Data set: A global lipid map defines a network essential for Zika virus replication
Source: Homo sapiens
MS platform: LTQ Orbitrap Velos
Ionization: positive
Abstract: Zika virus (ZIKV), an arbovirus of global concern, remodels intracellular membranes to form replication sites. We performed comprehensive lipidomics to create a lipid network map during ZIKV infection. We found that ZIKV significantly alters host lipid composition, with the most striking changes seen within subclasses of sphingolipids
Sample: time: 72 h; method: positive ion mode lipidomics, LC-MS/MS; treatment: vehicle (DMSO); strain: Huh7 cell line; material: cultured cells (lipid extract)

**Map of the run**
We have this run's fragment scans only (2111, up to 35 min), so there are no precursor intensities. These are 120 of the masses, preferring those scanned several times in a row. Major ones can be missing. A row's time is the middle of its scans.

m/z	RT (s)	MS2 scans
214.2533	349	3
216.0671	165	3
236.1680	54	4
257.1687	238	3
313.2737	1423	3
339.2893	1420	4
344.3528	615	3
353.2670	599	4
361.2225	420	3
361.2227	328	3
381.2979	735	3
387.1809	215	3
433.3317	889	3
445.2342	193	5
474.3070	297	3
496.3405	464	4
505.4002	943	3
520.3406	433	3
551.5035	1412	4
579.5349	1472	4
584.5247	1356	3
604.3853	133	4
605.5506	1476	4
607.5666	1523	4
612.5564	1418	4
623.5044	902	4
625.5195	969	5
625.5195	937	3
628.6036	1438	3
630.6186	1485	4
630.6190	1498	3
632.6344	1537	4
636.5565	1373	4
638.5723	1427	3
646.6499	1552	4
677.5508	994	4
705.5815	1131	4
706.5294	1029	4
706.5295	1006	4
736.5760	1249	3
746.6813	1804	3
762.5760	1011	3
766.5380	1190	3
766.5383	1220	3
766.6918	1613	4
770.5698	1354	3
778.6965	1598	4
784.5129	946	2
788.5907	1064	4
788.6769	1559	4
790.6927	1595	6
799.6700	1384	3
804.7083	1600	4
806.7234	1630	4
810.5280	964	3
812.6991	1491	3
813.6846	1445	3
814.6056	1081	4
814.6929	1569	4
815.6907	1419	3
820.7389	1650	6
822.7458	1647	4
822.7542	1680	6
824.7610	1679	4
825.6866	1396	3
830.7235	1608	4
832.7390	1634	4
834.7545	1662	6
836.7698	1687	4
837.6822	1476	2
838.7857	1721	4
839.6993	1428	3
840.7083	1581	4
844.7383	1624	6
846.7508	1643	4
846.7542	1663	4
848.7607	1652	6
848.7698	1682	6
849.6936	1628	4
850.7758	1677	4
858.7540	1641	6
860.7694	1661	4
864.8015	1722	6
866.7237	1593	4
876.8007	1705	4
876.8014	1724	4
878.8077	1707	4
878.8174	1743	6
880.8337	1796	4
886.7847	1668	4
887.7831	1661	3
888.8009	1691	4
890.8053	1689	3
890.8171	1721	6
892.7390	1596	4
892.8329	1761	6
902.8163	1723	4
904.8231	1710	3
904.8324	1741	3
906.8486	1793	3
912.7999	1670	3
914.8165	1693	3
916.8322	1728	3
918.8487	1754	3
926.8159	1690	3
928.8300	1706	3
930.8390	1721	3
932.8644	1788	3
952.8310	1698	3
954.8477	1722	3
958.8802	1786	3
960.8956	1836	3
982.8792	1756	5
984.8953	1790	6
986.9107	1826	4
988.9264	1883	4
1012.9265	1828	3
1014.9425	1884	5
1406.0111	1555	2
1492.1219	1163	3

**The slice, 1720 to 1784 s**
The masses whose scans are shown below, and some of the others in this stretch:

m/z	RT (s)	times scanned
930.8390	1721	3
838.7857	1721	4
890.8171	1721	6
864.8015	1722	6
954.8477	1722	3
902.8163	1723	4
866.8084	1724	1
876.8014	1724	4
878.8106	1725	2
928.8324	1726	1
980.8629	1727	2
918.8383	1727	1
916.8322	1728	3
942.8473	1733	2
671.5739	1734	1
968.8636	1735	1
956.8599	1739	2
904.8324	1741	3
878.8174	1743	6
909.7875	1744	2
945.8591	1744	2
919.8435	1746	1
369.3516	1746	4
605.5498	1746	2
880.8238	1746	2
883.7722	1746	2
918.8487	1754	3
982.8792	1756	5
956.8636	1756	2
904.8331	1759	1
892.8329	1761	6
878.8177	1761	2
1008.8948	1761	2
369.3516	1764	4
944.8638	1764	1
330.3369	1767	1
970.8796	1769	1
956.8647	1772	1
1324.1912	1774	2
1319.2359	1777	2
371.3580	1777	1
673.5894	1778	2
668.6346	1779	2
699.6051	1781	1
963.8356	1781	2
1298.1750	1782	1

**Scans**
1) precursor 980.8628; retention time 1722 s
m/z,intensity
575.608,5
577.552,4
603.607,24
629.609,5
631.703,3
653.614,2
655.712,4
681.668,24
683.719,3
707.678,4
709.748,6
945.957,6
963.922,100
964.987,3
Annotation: Tentative composition C63H114NO6+. A better scan would help confirm this. Much of the strong signal is not assigned to this ion.

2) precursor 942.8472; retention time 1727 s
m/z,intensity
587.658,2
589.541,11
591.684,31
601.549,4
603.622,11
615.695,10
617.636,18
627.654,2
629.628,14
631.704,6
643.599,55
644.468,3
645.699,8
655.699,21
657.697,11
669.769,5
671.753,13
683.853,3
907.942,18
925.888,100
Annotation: Tentative composition C60H112NO6+.

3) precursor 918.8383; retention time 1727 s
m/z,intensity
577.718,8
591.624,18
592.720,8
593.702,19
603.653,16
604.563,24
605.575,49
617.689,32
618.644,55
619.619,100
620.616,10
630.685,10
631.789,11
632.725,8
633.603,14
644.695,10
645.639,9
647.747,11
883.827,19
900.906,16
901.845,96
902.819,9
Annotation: Tentative composition C58H110NO6+. The selected precursor is its M+2 isotope peak.

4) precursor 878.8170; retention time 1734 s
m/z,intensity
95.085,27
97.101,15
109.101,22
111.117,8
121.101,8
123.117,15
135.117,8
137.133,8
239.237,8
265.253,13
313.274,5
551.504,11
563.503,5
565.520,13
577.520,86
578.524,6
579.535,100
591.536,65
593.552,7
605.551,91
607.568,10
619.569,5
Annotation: Level 3: TG 52:1 | C55H104O6 | [M+NH4]+.
Fragment ions:
95.085 = C7H11+
97.101 = C7H13+
109.101 = C8H13+
111.117 = C8H15+
121.101 = C9H13+
123.117 = C9H15+
135.117 = C10H15+
137.133 = C10H17+
239.237 = C16H31O+
265.253 = C18H33O+
313.274 = C19H37O3+
551.504 = C35H67O4+
563.503 = C36H67O4+
565.520 = C36H69O4+
577.520 = C37H69O4+
579.535 = C37H71O4+
591.536 = C38H71O4+
593.552 = C38H73O4+
605.551 = C39H73O4+
607.568 = C39H75O4+
619.569 = C40H75O4+

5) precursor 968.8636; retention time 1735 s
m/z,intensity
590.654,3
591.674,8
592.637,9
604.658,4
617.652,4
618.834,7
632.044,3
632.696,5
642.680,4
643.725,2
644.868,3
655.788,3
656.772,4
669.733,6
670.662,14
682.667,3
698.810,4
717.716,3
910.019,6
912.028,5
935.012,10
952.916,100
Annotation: Tentative composition C62H114NO6+. Much of the strong signal is not assigned to this ion.

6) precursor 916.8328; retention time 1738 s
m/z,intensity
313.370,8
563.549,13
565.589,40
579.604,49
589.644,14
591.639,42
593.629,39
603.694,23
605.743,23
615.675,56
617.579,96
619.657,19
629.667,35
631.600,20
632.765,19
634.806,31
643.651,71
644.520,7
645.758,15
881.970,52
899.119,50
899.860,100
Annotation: Tentative composition C58H110NO6+.

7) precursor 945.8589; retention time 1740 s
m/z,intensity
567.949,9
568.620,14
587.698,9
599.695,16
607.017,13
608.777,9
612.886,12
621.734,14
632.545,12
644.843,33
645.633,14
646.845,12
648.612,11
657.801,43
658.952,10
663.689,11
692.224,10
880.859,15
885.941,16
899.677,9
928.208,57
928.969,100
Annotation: Tentative composition C59H113N2O6+. Another ion of the same compound would help confirm this.

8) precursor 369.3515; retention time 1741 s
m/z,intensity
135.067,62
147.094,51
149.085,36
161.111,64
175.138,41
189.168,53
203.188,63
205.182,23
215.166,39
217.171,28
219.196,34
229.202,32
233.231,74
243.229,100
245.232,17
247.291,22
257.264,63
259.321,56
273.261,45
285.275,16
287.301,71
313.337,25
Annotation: Composition C27H45+; not identified further. A better scan would help confirm this. Much of the strong signal is not assigned to this ion.

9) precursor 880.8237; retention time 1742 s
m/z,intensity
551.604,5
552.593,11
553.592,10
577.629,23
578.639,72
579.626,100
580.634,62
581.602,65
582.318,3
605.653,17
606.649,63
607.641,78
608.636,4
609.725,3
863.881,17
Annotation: Tentative composition C55H108NO6+. The selected precursor is its M+2 isotope peak.

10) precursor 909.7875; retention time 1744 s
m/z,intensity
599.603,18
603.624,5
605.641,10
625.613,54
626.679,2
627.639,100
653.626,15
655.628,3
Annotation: Tentative composition C57H106NaO6+.
Fragment ions:
625.613 = C40H81O4+
627.639 = C42H84NaO+
653.626 = C45H81O2+

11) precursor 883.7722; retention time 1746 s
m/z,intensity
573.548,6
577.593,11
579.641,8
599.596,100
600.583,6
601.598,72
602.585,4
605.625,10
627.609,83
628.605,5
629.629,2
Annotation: This mass peaks at the same time as that of scan 4, and together they fit one molecule, C55H104O6, as [M+NH4]+ there and [M+Na]+ here. So this ion is probably C55H104NaO6+.
Fragment ions:
573.548 = C35H73O5+
577.593 = C39H77O2+
599.596 = C38H79O4+
605.625 = C41H81O2+

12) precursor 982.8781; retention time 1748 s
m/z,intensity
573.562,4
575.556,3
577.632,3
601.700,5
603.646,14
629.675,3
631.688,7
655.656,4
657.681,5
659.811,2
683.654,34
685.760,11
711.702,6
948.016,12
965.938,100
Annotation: Tentative composition C63H116NO6+. Much of the strong signal is not assigned to this ion.

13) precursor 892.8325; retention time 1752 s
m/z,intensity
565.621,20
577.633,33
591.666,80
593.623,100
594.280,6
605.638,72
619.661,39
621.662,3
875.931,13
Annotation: Tentative composition C56H110NO6+.
Fragment ions:
593.623 = C40H81O2+

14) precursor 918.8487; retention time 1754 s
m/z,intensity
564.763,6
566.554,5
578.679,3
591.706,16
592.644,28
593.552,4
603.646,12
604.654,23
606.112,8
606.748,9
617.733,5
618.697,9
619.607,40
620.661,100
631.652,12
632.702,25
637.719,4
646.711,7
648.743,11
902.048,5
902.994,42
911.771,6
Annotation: Tentative composition C58H112NO6+.

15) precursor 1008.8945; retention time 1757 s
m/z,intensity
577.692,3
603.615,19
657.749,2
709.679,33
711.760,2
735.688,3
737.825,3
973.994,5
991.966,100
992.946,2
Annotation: Tentative composition C65H118NO6+. A better scan would help confirm this. Much of the strong signal is not assigned to this ion.

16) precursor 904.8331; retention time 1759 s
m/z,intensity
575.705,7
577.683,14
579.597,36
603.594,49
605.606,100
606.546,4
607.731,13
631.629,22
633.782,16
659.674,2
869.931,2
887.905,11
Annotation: Tentative composition C57H110NO6+.

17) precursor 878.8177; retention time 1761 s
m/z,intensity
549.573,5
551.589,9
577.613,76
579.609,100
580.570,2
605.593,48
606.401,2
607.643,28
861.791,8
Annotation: Tentative composition C55H108NO6+.
Fragment ions:
579.609 = C39H79O2+
607.643 = C41H83O2+
861.791 = C55H105O6+ (loss of NH3)

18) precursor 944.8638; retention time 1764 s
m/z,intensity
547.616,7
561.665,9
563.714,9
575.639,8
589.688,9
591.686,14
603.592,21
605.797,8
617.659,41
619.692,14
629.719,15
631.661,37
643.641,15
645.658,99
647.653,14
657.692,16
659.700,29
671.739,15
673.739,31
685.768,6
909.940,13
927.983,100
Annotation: Composition C60H114NO6+; not identified further.

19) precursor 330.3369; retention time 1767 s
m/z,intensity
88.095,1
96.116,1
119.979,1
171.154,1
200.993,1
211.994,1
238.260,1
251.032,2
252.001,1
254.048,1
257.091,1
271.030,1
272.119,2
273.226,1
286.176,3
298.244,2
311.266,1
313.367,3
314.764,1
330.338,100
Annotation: Tentative composition C20H44NO2+.

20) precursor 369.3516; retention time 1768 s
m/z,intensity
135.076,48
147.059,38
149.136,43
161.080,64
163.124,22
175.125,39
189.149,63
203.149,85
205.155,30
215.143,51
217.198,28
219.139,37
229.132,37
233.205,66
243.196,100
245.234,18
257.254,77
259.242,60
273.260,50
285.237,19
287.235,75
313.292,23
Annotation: Composition C27H45+; not identified further. A better scan would help confirm this. Much of the strong signal is not assigned to this ion.

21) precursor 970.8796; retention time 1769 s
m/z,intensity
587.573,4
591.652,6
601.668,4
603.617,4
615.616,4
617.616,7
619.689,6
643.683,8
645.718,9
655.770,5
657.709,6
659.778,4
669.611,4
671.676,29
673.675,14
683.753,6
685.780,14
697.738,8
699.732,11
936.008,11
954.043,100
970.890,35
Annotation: Tentative composition C62H116NO6+. Much of the strong signal is not assigned to this ion.

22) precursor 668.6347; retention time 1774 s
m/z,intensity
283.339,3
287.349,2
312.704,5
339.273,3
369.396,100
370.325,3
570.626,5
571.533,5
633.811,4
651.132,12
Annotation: Tentative composition C45H82NO2+.

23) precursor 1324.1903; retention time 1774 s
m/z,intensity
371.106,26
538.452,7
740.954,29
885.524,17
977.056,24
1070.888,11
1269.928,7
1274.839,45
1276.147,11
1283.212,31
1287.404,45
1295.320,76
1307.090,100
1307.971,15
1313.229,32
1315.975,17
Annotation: Composition C90H156NaO4+; not identified further. Another ion of the same compound would help confirm this. Much of the strong signal is not assigned to this ion.

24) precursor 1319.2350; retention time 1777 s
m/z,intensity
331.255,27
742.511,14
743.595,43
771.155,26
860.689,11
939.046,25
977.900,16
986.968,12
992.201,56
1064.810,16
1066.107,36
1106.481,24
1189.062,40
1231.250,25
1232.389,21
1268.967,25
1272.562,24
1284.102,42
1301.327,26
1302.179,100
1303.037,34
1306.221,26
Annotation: Composition C90H160NO4+; not identified further. Another ion of the same compound would help confirm this. Much of the strong signal is not assigned to this ion.

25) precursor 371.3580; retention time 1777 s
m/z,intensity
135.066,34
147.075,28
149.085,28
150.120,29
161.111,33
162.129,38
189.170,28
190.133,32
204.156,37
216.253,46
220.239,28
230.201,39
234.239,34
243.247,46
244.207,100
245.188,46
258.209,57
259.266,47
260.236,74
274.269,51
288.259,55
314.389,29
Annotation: Tentative composition C27H45+. The selected precursor is its M+2 isotope peak.

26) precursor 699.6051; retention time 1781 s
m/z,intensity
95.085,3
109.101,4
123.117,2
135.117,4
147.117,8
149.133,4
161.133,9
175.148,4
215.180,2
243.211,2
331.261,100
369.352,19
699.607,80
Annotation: Likely the lipid CE 20:2 (C47H80O2, [M+Na]+).
Fragment ions:
109.101 = C8H13+
135.117 = C10H15+
147.117 = C11H15+
149.133 = C11H17+
161.133 = C12H17+
175.148 = C13H19+
331.261 = C20H36NaO2+
369.352 = C27H45+
699.607 = C47H80NaO2+ precursor

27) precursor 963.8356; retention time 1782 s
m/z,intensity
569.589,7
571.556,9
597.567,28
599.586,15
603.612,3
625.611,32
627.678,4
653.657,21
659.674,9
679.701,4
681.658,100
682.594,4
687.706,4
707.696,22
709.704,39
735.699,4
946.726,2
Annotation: Tentative composition C61H112NaO6+. A better scan would help confirm this.

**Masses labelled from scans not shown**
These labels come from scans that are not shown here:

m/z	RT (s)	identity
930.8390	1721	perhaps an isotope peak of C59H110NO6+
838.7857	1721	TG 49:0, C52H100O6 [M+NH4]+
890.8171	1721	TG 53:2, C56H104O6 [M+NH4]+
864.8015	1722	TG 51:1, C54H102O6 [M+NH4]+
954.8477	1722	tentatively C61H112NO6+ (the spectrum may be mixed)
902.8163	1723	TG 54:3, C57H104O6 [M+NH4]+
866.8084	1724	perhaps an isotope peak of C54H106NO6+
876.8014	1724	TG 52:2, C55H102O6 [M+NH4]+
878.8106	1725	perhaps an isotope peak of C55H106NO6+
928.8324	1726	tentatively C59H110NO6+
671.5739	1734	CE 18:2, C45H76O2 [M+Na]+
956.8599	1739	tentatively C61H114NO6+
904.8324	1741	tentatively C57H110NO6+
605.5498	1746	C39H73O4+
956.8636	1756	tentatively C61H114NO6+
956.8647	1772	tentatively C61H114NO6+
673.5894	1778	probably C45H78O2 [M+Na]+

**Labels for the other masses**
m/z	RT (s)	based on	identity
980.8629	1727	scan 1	tentatively C63H114NO6+ (the spectrum may be mixed)
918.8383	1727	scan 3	perhaps an isotope peak of C58H110NO6+
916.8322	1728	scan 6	tentatively C58H110NO6+
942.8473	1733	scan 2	tentatively C60H112NO6+
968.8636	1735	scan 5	tentatively C62H114NO6+ (the spectrum may be mixed)
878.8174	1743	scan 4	TG 52:1, C55H104O6 [M+NH4]+
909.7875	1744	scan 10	tentatively C57H106NaO6+
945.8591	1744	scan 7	tentatively C59H113N2O6+
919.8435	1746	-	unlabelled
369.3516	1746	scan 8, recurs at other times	probably C27H45+ (the spectrum may be mixed) (perhaps background, or a peak's tail)
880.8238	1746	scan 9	perhaps an isotope peak of C55H108NO6+
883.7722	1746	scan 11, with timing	probably [M+Na]+ of the molecule that gives 878.8174 (TG 52:1)
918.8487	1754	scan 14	tentatively C58H112NO6+
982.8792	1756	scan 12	tentatively C63H116NO6+ (the spectrum may be mixed)
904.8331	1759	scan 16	tentatively C57H110NO6+
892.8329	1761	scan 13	tentatively C56H110NO6+
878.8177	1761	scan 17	tentatively C55H108NO6+
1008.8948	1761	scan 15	tentatively C65H118NO6+ (the spectrum may be mixed)
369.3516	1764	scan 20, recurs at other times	probably C27H45+ (the spectrum may be mixed) (perhaps background, or a peak's tail)
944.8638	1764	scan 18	probably C60H114NO6+
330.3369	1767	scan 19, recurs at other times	tentatively C20H44NO2+ (perhaps background, or a peak's tail)
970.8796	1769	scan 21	tentatively C62H116NO6+ (the spectrum may be mixed)
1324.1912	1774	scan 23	probably C90H156NaO4+ (the spectrum may be mixed)
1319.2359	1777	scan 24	probably C90H160NO4+ (the spectrum may be mixed)
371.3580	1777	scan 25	perhaps an isotope peak of C27H45+
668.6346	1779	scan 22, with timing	probably [M+NH4]+ of the molecule that gives 673.5894 (C45H78O2)
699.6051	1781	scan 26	likely CE 20:2, C47H80O2 [M+Na]+
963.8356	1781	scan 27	tentatively C61H112NaO6+
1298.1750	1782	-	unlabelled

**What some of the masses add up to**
- At 1743 s, 2 masses probably come from one molecule, TG 52:1 (C55H104O6): 878.8174 [M+NH4]+ and 883.7722 [M+Na]+.
- At 1778 s, 2 masses probably come from one molecule, C45H78O2: 673.5894 [M+Na]+ and 668.6346 [M+NH4]+.